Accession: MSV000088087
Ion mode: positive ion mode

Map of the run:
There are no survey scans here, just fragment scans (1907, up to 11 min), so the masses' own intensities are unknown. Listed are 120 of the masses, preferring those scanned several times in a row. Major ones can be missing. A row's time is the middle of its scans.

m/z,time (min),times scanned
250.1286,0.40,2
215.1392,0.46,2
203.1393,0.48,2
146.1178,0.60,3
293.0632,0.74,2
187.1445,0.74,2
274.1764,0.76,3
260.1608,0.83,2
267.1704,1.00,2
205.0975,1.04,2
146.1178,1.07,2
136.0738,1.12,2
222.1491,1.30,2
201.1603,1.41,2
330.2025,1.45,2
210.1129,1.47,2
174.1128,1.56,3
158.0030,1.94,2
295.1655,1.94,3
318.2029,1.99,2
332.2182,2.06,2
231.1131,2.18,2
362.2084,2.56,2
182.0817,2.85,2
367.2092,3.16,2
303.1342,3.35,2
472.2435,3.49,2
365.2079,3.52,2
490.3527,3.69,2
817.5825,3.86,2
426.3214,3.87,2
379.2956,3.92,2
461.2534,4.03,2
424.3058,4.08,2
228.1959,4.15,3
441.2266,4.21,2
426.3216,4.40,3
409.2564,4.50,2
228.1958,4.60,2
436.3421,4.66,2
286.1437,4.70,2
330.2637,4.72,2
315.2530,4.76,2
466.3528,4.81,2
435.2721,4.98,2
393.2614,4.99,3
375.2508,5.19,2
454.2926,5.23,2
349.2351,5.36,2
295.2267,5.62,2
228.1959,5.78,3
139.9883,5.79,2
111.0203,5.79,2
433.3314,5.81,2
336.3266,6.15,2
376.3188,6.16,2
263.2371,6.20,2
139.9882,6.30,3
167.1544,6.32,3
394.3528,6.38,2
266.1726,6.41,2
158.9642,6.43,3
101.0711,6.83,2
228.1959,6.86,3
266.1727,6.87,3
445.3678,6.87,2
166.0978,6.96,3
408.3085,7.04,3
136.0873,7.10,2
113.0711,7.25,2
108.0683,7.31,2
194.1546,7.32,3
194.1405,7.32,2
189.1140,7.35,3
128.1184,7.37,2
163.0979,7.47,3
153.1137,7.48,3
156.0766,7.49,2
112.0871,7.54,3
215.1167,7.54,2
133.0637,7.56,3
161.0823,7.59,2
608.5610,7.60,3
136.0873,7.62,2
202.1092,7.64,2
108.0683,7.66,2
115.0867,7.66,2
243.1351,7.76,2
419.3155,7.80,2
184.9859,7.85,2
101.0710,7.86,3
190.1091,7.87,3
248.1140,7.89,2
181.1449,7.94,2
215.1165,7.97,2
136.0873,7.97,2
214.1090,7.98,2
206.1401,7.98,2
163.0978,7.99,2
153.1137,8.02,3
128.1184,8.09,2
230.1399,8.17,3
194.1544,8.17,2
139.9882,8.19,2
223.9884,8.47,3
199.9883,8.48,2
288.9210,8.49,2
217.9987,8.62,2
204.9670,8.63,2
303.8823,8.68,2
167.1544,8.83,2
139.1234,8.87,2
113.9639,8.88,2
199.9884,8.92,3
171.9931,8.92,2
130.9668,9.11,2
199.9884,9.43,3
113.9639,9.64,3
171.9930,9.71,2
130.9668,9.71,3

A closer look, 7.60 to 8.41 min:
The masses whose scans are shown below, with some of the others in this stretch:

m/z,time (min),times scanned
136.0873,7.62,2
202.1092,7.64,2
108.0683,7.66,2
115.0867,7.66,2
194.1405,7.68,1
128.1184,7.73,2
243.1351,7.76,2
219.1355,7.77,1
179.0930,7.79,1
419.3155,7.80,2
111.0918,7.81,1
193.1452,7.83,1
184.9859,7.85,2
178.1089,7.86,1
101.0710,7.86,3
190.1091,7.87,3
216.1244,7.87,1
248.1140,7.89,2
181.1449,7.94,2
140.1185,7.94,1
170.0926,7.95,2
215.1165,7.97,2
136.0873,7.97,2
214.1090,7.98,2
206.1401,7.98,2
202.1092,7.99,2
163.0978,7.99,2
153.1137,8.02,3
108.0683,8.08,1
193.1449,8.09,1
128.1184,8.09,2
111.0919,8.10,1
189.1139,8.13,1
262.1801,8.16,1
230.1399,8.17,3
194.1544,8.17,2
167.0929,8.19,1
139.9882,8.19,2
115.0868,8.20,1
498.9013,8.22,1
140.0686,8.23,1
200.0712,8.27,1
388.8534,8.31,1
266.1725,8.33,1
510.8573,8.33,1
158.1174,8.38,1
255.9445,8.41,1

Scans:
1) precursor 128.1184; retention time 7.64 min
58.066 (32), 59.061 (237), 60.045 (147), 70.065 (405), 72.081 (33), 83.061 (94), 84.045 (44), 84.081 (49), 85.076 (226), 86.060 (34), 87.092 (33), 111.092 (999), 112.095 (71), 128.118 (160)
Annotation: The ion is C6H14N3+. Confidence 1.00.
Annotated peaks: 128.118: precursor; 111.092: C6H11N2+ loss of NH3; 85.076: C4H9N2+ loss of C2H5N; 84.081: C5H10N+ loss of CH4N2; 83.061: C4H7N2+ loss of C2H7N; 70.065: C4H8N+ loss of C2H6N2; 59.061: C2H7N2+ loss of C4H7N
Possible structures for C6H13N3 [M+H]+ (probability): 2-(2-methyl-4,5-dihydroimidazol-1-yl)ethanamine, CC1=NCCN1CCN, p=10%; not listed, p=90%

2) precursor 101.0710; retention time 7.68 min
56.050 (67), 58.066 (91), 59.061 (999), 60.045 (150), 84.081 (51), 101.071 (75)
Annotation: Likely formula C4H8N2O ([M+H]+, ion C4H9N2O+). Confidence 0.81.
Annotated peaks: 101.071: precursor; 60.045: C2H6NO+ loss of C2H3N; 59.061: C2H7N2+ loss of C2H2O; 58.066: C3H8N+ loss of HNCO; 56.050: C3H6N+ loss of CH3NO

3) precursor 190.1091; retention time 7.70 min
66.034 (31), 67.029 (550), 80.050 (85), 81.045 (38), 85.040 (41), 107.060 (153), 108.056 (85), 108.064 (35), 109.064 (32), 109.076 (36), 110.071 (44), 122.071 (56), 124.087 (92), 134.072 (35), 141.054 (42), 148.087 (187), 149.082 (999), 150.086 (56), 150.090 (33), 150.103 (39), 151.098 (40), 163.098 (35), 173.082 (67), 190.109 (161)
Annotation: The ion is C9H12N5+. Confidence 0.99.
Annotated peaks: 190.109: precursor; 173.082: C9H9N4+ loss of NH3; 151.098: C7H11N4+ loss of C2HN; 149.082: C7H9N4+ loss of C2H3N; 148.087: C8H10N3+ loss of CH2N2; 124.087: C6H10N3+ loss of C3H2N2; 122.071: C6H8N3+ loss of C3H4N2; 110.071: C5H8N3+ loss of C4H4N2; 108.056: C5H6N3+ loss of C4H6N2; 107.060: C6H7N2+ loss of C3H5N3; 80.050: C5H6N+; 67.029: C3H3N2+

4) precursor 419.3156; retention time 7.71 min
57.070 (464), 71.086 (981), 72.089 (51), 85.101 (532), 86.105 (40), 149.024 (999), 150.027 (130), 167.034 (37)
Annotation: Tentative formulas, best first: C26H43O4+ 0.90. The first would be C26H42O4 as [M+H]+. If C26H43O4+: assigned product ions: 149.024 C8H5O3+, 85.101 C6H13+, 71.086 C5H11+, 57.070 C4H9+. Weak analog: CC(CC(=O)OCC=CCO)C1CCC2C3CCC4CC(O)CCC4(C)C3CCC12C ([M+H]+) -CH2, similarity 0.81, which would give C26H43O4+.

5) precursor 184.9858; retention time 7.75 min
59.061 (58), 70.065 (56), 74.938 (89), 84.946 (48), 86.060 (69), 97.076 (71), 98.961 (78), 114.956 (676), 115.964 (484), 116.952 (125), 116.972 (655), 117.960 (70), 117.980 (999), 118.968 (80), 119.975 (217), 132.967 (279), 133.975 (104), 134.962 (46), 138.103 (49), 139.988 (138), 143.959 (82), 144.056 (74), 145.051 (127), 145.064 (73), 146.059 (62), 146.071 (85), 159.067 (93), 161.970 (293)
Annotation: Reads as inorganic or metal-containing ion. This scan alone may not settle the call. Confidence 0.78.

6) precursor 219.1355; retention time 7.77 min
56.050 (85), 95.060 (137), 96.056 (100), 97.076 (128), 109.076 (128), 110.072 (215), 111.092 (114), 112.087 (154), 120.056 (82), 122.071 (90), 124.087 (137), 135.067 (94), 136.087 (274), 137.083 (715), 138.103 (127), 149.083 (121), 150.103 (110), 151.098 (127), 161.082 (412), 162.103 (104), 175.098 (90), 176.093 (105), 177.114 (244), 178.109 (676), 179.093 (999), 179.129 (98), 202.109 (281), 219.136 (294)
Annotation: The ion is C10H15N6+. Confidence 0.97.
Annotated peaks: 219.136: precursor; 202.109: C10H12N5+ loss of NH3; 179.129: C9H15N4+ loss of CN2; 178.109: C8H12N5+ loss of C2H3N; 176.093: C8H10N5+ loss of C2H5N; 175.098: C9H11N4+ loss of CH4N2; 162.103: C9H12N3+ loss of CH3N3; 161.082: C8H9N4+ loss of C2H6N2; 151.098: C7H11N4+ loss of C3H4N2; 150.103: C8H12N3+ loss of C2H3N3; 149.083: C7H9N4+ loss of C3H6N2; 138.103: C7H12N3+ loss of C3H3N3; 137.083: C6H9N4+ loss of C4H6N2; 136.087: C7H10N3+ loss of C3H5N3; 135.067: C6H7N4+ loss of C4H8N2; 124.087: C6H10N3+ loss of C4H5N3; 122.071: C6H8N3+ loss of C4H7N3; 120.056: C6H6N3+ loss of C4H9N3; 112.087: C5H10N3+; 111.092: C6H11N2+; 110.072: C5H8N3+; 109.076: C6H9N2+; 97.076: C5H9N2+; 96.056: C4H6N3+; 95.060: C5H7N2+; 56.050: C3H6N+

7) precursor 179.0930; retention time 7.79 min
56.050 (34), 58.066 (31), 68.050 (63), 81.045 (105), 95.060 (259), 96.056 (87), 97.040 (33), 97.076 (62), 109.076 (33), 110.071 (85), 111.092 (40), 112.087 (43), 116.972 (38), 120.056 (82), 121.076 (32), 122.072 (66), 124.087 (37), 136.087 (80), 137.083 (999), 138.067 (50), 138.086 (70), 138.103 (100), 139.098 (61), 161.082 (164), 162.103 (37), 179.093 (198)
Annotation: The ion is C8H11N4O+. Confidence 0.96.
Annotated peaks: 179.093: precursor; 161.082: C8H9N4+ loss of H2O; 138.067: C6H8N3O+ loss of C2H3N; 137.083: C6H9N4+ loss of C2H2O; 136.087: C7H10N3+ loss of HNCO; 122.072: C6H8N3+ loss of C2H3NO; 120.056: C6H6N3+ loss of C2H5NO; 112.087: C5H10N3+ loss of C3HNO; 110.071: C5H8N3+ loss of C3H3NO; 97.076: C5H9N2+ loss of C3H2N2O; 96.056: C4H6N3+ loss of C4H5NO; 95.060: C5H7N2+ loss of C3H4N2O; 81.045: C4H5N2+ loss of C4H6N2O; 68.050: C4H6N+

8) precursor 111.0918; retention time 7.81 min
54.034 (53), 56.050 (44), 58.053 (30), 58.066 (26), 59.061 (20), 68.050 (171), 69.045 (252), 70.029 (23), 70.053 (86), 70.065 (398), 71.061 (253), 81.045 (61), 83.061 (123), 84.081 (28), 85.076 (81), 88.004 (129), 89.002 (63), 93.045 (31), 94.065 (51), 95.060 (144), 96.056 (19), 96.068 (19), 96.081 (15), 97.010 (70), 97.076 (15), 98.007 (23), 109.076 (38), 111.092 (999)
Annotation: The ion is C6H11N2+. Confidence 1.00.
Annotated peaks: 111.092: precursor; 95.060: C5H7N2+ loss of CH4; 94.065: C6H8N+ loss of NH3; 85.076: C4H9N2+ loss of C2H2; 84.081: C5H10N+ loss of HCN; 83.061: C4H7N2+ loss of C2H4; 81.045: C4H5N2+ loss of C2H6; 71.061: C3H7N2+ loss of C3H4; 70.065: C4H8N+ loss of C2H3N; 69.045: C3H5N2+ loss of C3H6; 68.050: C4H6N+ loss of C2H5N; 59.061: C2H7N2+ loss of C4H4; 58.066: C3H8N+ loss of C3H3N; 56.050: C3H6N+ loss of C3H5N; 54.034: C3H4N+ loss of C3H7N

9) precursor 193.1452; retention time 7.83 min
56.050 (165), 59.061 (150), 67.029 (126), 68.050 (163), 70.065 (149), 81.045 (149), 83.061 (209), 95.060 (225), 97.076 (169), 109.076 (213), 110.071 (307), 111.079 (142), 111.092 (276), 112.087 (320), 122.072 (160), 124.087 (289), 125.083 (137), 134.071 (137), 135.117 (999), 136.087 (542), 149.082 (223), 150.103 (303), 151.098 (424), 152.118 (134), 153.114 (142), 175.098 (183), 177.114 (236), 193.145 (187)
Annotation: Best ion formula, uncertain: C10H17N4+. Another ion of the same compound would help confirm this. Confidence 0.80.
Annotated peaks: 193.145: precursor; 153.114: C7H13N4+ loss of C3H4; 152.118: C8H14N3+ loss of C2H3N; 151.098: C7H11N4+ loss of C3H6; 150.103: C8H12N3+ loss of C2H5N; 149.082: C7H9N4+ loss of C3H8; 136.087: C7H10N3+ loss of C3H7N; 134.071: C7H8N3+ loss of C3H9N; 125.083: C5H9N4+ loss of C5H8; 124.087: C6H10N3+ loss of C4H7N; 122.072: C6H8N3+ loss of C4H9N; 112.087: C5H10N3+ loss of C5H7N; 111.092: C6H11N2+ loss of C4H6N2; 110.071: C5H8N3+ loss of C5H9N; 109.076: C6H9N2+ loss of C4H8N2; 97.076: C5H9N2+ loss of C5H8N2; 95.060: C5H7N2+ loss of C5H10N2; 83.061: C4H7N2+; 81.045: C4H5N2+; 70.065: C4H8N+; 68.050: C4H6N+; 67.029: C3H3N2+; 59.061: C2H7N2+; 56.050: C3H6N+

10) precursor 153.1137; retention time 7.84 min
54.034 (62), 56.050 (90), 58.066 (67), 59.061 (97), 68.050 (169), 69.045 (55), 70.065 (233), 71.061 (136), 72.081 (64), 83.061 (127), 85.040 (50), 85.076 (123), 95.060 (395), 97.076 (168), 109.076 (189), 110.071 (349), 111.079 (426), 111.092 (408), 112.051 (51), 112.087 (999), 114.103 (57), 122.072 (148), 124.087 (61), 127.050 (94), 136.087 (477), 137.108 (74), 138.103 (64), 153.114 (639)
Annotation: The ion is C7H13N4+. Confidence 0.98.
Annotated peaks: 153.114: precursor; 136.087: C7H10N3+ loss of NH3; 124.087: C6H10N3+ loss of CH3N; 122.072: C6H8N3+ loss of CH5N; 114.103: C5H12N3+ loss of C2HN; 112.087: C5H10N3+ loss of C2H3N; 111.092: C6H11N2+ loss of CH2N2; 110.071: C5H8N3+ loss of C2H5N; 109.076: C6H9N2+ loss of CH4N2; 97.076: C5H9N2+ loss of C2H4N2; 95.060: C5H7N2+ loss of C2H6N2; 85.076: C4H9N2+ loss of C3H4N2; 83.061: C4H7N2+ loss of C3H6N2; 72.081: C4H10N+ loss of C3H3N3; 71.061: C3H7N2+ loss of C4H6N2; 70.065: C4H8N+ loss of C3H5N3; 69.045: C3H5N2+ loss of C4H8N2; 68.050: C4H6N+ loss of C3H7N3; 59.061: C2H7N2+ loss of C5H6N2; 58.066: C3H8N+ loss of C4H5N3; 56.050: C3H6N+ loss of C4H7N3; 54.034: C3H4N+ loss of C4H9N3

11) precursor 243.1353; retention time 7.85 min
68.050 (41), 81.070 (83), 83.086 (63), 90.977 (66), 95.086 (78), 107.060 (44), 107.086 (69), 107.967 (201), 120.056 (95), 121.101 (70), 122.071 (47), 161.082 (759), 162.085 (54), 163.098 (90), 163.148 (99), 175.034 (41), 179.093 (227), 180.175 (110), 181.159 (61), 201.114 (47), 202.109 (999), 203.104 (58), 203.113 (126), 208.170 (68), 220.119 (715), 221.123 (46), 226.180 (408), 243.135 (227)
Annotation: The ion is C12H15N6+. Another ion of the same compound would help confirm this.

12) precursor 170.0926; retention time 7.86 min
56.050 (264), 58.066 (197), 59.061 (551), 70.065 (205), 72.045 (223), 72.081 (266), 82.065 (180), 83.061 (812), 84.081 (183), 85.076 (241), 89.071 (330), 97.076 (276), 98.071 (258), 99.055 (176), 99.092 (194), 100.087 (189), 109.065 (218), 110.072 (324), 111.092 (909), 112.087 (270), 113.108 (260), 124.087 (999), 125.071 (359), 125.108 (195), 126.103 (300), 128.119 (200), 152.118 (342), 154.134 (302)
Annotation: Likely formula C7H11N3O2 ([M+H]+, ion C7H12N3O2+). Confidence 0.79.
Annotated peaks: 126.103: C6H12N3+ loss of CO2; 125.071: C6H9N2O+ loss of CH3NO; 124.087: C6H10N3+ loss of CH2O2; 112.087: C5H10N3+ loss of C2H2O2; 111.092: C6H11N2+ loss of CHNO2; 110.072: C5H8N3+ loss of C2H4O2; 100.087: C4H10N3+ loss of C3H2O2; 99.092: C5H11N2+ loss of C2HNO2; 99.055: C4H7N2O+ loss of C3H5NO; 98.071: C4H8N3+ loss of C3H4O2; 97.076: C5H9N2+ loss of C2H3NO2; 89.071: C3H9N2O+ loss of C4H3NO; 85.076: C4H9N2+ loss of C3H3NO2; 84.081: C5H10N+ loss of C2H2N2O2; 83.061: C4H7N2+ loss of C3H5NO2; 82.065: C5H8N+ loss of C2H4N2O2; 72.081: C4H10N+ loss of C3H2N2O2; 72.045: C3H6NO+ loss of C4H6N2O; 70.065: C4H8N+; 59.061: C2H7N2+; 58.066: C3H8N+; 56.050: C3H6N+
Possible structures (probability): 1-Methyl-L-histidine, Cn1cnc(CC(N)C(=O)O)c1 as [M+H]+, p=6%; 3-methylhistidine, C[n+]1c[nH]cc1CC(N)C(=O)O as [M+H]+, p=6%; 2-(1H-imidazol-5-ylmethylamino)propanoic acid, CC(NCc1cnc[nH]1)C(=O)O as [M+H]+, p=4%; not listed, p=84%

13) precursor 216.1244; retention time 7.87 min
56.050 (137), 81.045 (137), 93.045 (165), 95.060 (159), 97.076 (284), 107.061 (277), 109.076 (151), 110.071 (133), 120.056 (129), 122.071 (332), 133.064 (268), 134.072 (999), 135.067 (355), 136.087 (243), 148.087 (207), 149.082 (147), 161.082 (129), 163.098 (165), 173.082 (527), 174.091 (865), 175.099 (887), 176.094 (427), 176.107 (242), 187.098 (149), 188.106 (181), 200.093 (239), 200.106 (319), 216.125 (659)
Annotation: The ion is C11H14N5+. This scan alone may not settle the call. Confidence 0.94.
Annotated peaks: 216.125: precursor; 200.106: C11H12N4+•; 200.093: C10H10N5+ loss of CH4; 188.106: C10H12N4+•; 187.098: C10H11N4+ loss of CH3N; 176.107: C9H12N4+•; 176.094: C8H10N5+ loss of C3H4; 175.099: C9H11N4+ loss of C2H3N; 174.091: C9H10N4+•; 173.082: C9H9N4+ loss of C2H5N; 163.098: C8H11N4+ loss of C3H3N; 161.082: C8H9N4+ loss of C3H5N; 149.082: C7H9N4+ loss of C4H5N; 148.087: C8H10N3+ loss of C3H4N2; 136.087: C7H10N3+ loss of C4H4N2; 135.067: C6H7N4+ loss of C5H7N; 134.072: C7H8N3+ loss of C4H6N2; 133.064: C7H7N3+•; 122.071: C6H8N3+ loss of C5H6N2; 120.056: C6H6N3+ loss of C5H8N2; 110.071: C5H8N3+; 109.076: C6H9N2+; 107.061: C6H7N2+; 97.076: C5H9N2+; 95.060: C5H7N2+; 93.045: C5H5N2+; 81.045: C4H5N2+; 56.050: C3H6N+

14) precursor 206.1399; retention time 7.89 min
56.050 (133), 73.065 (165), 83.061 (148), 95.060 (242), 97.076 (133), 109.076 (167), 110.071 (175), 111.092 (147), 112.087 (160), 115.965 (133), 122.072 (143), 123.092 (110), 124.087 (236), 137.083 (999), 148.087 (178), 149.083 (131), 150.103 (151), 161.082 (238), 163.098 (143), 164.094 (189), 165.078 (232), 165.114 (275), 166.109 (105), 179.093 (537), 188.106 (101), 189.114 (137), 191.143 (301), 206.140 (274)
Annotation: Best ion formula, uncertain: C10H16N5+. Confidence 0.68.
Annotated peaks: 206.140: precursor; 189.114: C10H13N4+ loss of NH3; 188.106: C10H12N4+•; 166.109: C7H12N5+ loss of C3H4; 165.114: C8H13N4+ loss of C2H3N; 164.094: C7H10N5+ loss of C3H6; 163.098: C8H11N4+ loss of C2H5N; 161.082: C8H9N4+ loss of C2H7N; 150.103: C8H12N3+ loss of C2H4N2; 149.083: C7H9N4+ loss of C3H7N; 148.087: C8H10N3+ loss of C2H6N2; 137.083: C6H9N4+ loss of C4H7N; 124.087: C6H10N3+ loss of C4H6N2; 123.092: C7H11N2+ loss of C3H5N3; 122.072: C6H8N3+ loss of C4H8N2; 112.087: C5H10N3+ loss of C5H6N2; 111.092: C6H11N2+ loss of C4H5N3; 110.071: C5H8N3+ loss of C5H8N2; 109.076: C6H9N2+ loss of C4H7N3; 97.076: C5H9N2+; 95.060: C5H7N2+; 83.061: C4H7N2+; 56.050: C3H6N+

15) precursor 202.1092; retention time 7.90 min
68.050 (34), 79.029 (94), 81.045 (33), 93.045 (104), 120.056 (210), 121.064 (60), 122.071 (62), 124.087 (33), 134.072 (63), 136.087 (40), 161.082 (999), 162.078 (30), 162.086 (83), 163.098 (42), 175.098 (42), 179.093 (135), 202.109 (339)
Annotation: The ion is C10H12N5+. Confidence 0.99.
Annotated peaks: 202.109: precursor; 175.098: C9H11N4+ loss of HCN; 163.098: C8H11N4+ loss of C2HN; 161.082: C8H9N4+ loss of C2H3N; 134.072: C7H8N3+ loss of C3H4N2; 122.071: C6H8N3+ loss of C4H4N2; 120.056: C6H6N3+ loss of C4H6N2; 93.045: C5H5N2+; 79.029: C4H3N2+

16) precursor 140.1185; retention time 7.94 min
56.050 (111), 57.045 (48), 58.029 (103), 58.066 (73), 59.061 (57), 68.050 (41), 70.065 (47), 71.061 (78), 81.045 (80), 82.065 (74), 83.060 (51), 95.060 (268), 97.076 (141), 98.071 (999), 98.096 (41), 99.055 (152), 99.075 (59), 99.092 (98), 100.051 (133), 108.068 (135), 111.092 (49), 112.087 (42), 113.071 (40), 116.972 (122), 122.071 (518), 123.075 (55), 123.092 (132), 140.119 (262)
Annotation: Likely formula C7H13N3 ([M+H]+, ion C7H14N3+). Confidence 0.87.
Annotated peaks: 140.119: precursor; 123.092: C7H11N2+ loss of NH3; 112.087: C5H10N3+ loss of C2H4; 111.092: C6H11N2+ loss of CH3N; 108.068: C6H8N2+•; 99.092: C5H11N2+ loss of C2H3N; 98.096: C6H12N+ loss of CH2N2; 98.071: C4H8N3+ loss of C3H6; 97.076: C5H9N2+ loss of C2H5N; 95.060: C5H7N2+ loss of C2H7N; 83.060: C4H7N2+ loss of C3H7N; 82.065: C5H8N+ loss of C2H6N2; 81.045: C4H5N2+ loss of C3H9N; 71.061: C3H7N2+ loss of C4H7N; 70.065: C4H8N+ loss of C3H6N2; 68.050: C4H6N+ loss of C3H8N2; 59.061: C2H7N2+ loss of C5H7N; 58.066: C3H8N+ loss of C4H6N2; 57.045: C2H5N2+ loss of C5H9N; 56.050: C3H6N+ loss of C4H8N2

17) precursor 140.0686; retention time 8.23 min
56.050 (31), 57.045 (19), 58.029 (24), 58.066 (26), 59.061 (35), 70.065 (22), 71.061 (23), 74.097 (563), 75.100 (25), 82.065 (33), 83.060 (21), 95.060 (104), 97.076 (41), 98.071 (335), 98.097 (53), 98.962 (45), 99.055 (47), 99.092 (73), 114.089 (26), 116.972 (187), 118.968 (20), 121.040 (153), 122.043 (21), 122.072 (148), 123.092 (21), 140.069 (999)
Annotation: Low-mass fragments fit 99.055 C4H7N2O+, 98.071 C4H8N3+, 95.060 C5H7N2+, 59.061 C2H7N2+, 56.050 C3H6N+.

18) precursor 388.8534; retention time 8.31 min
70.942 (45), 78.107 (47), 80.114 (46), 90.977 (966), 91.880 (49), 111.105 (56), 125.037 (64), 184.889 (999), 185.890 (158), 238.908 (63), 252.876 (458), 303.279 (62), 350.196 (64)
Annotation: Reads as inorganic or metal-containing ion. Confidence 0.80.

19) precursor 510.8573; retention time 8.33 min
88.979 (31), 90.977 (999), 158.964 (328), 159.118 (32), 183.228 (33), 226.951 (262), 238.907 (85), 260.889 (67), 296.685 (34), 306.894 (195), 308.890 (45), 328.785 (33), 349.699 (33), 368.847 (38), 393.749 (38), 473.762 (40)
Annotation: Reads as inorganic or metal-containing ion. Confidence 0.80.

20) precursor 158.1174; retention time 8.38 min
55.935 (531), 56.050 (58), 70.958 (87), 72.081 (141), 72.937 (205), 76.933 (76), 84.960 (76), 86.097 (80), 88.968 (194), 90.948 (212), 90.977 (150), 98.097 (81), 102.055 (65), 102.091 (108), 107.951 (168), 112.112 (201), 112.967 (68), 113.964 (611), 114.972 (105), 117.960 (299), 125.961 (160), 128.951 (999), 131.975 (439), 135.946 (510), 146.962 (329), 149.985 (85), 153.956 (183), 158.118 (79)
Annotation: Best ion formula, uncertain: C8H16NO2+. The call may need more than this one scan. Much of the strong signal is not assigned to this ion.

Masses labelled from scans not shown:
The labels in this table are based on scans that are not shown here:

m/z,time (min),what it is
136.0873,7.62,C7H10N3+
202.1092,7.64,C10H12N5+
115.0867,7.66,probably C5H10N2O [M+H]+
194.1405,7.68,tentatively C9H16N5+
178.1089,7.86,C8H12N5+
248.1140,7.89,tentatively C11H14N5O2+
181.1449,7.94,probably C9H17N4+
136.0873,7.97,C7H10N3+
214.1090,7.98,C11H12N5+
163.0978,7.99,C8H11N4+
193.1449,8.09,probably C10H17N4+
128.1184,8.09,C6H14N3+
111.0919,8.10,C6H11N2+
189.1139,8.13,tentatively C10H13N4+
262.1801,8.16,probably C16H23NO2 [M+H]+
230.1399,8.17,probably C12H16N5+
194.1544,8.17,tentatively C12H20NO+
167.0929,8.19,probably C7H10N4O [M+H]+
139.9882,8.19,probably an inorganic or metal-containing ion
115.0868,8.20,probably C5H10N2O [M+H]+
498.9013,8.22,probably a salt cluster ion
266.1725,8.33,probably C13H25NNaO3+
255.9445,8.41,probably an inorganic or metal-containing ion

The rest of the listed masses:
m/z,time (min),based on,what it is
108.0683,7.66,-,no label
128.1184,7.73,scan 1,C6H14N3+
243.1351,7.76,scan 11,probably C12H15N6+
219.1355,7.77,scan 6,C10H15N6+
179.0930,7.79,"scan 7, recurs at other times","C8H11N4O+ (perhaps background, or a peak's tail)"
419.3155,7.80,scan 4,no label
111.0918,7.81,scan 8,C6H11N2+
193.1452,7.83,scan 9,tentatively C10H17N4+
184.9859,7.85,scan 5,probably an inorganic or metal-containing ion
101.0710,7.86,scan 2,probably C4H8N2O [M+H]+
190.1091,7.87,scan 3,C9H12N5+
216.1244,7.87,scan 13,probably C11H14N5+
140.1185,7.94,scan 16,probably C7H13N3 [M+H]+
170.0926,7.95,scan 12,probably C7H11N3O2 [M+H]+
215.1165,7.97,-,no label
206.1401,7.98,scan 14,tentatively C10H16N5+
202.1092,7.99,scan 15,C10H12N5+
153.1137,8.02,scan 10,C7H13N4+
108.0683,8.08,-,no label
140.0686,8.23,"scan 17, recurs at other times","no label (perhaps background, or a peak's tail)"
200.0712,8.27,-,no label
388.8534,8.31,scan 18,probably an inorganic or metal-containing ion
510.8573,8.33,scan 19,probably an inorganic or metal-containing ion
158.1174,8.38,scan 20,tentatively C8H16NO2+ (the spectrum may be mixed)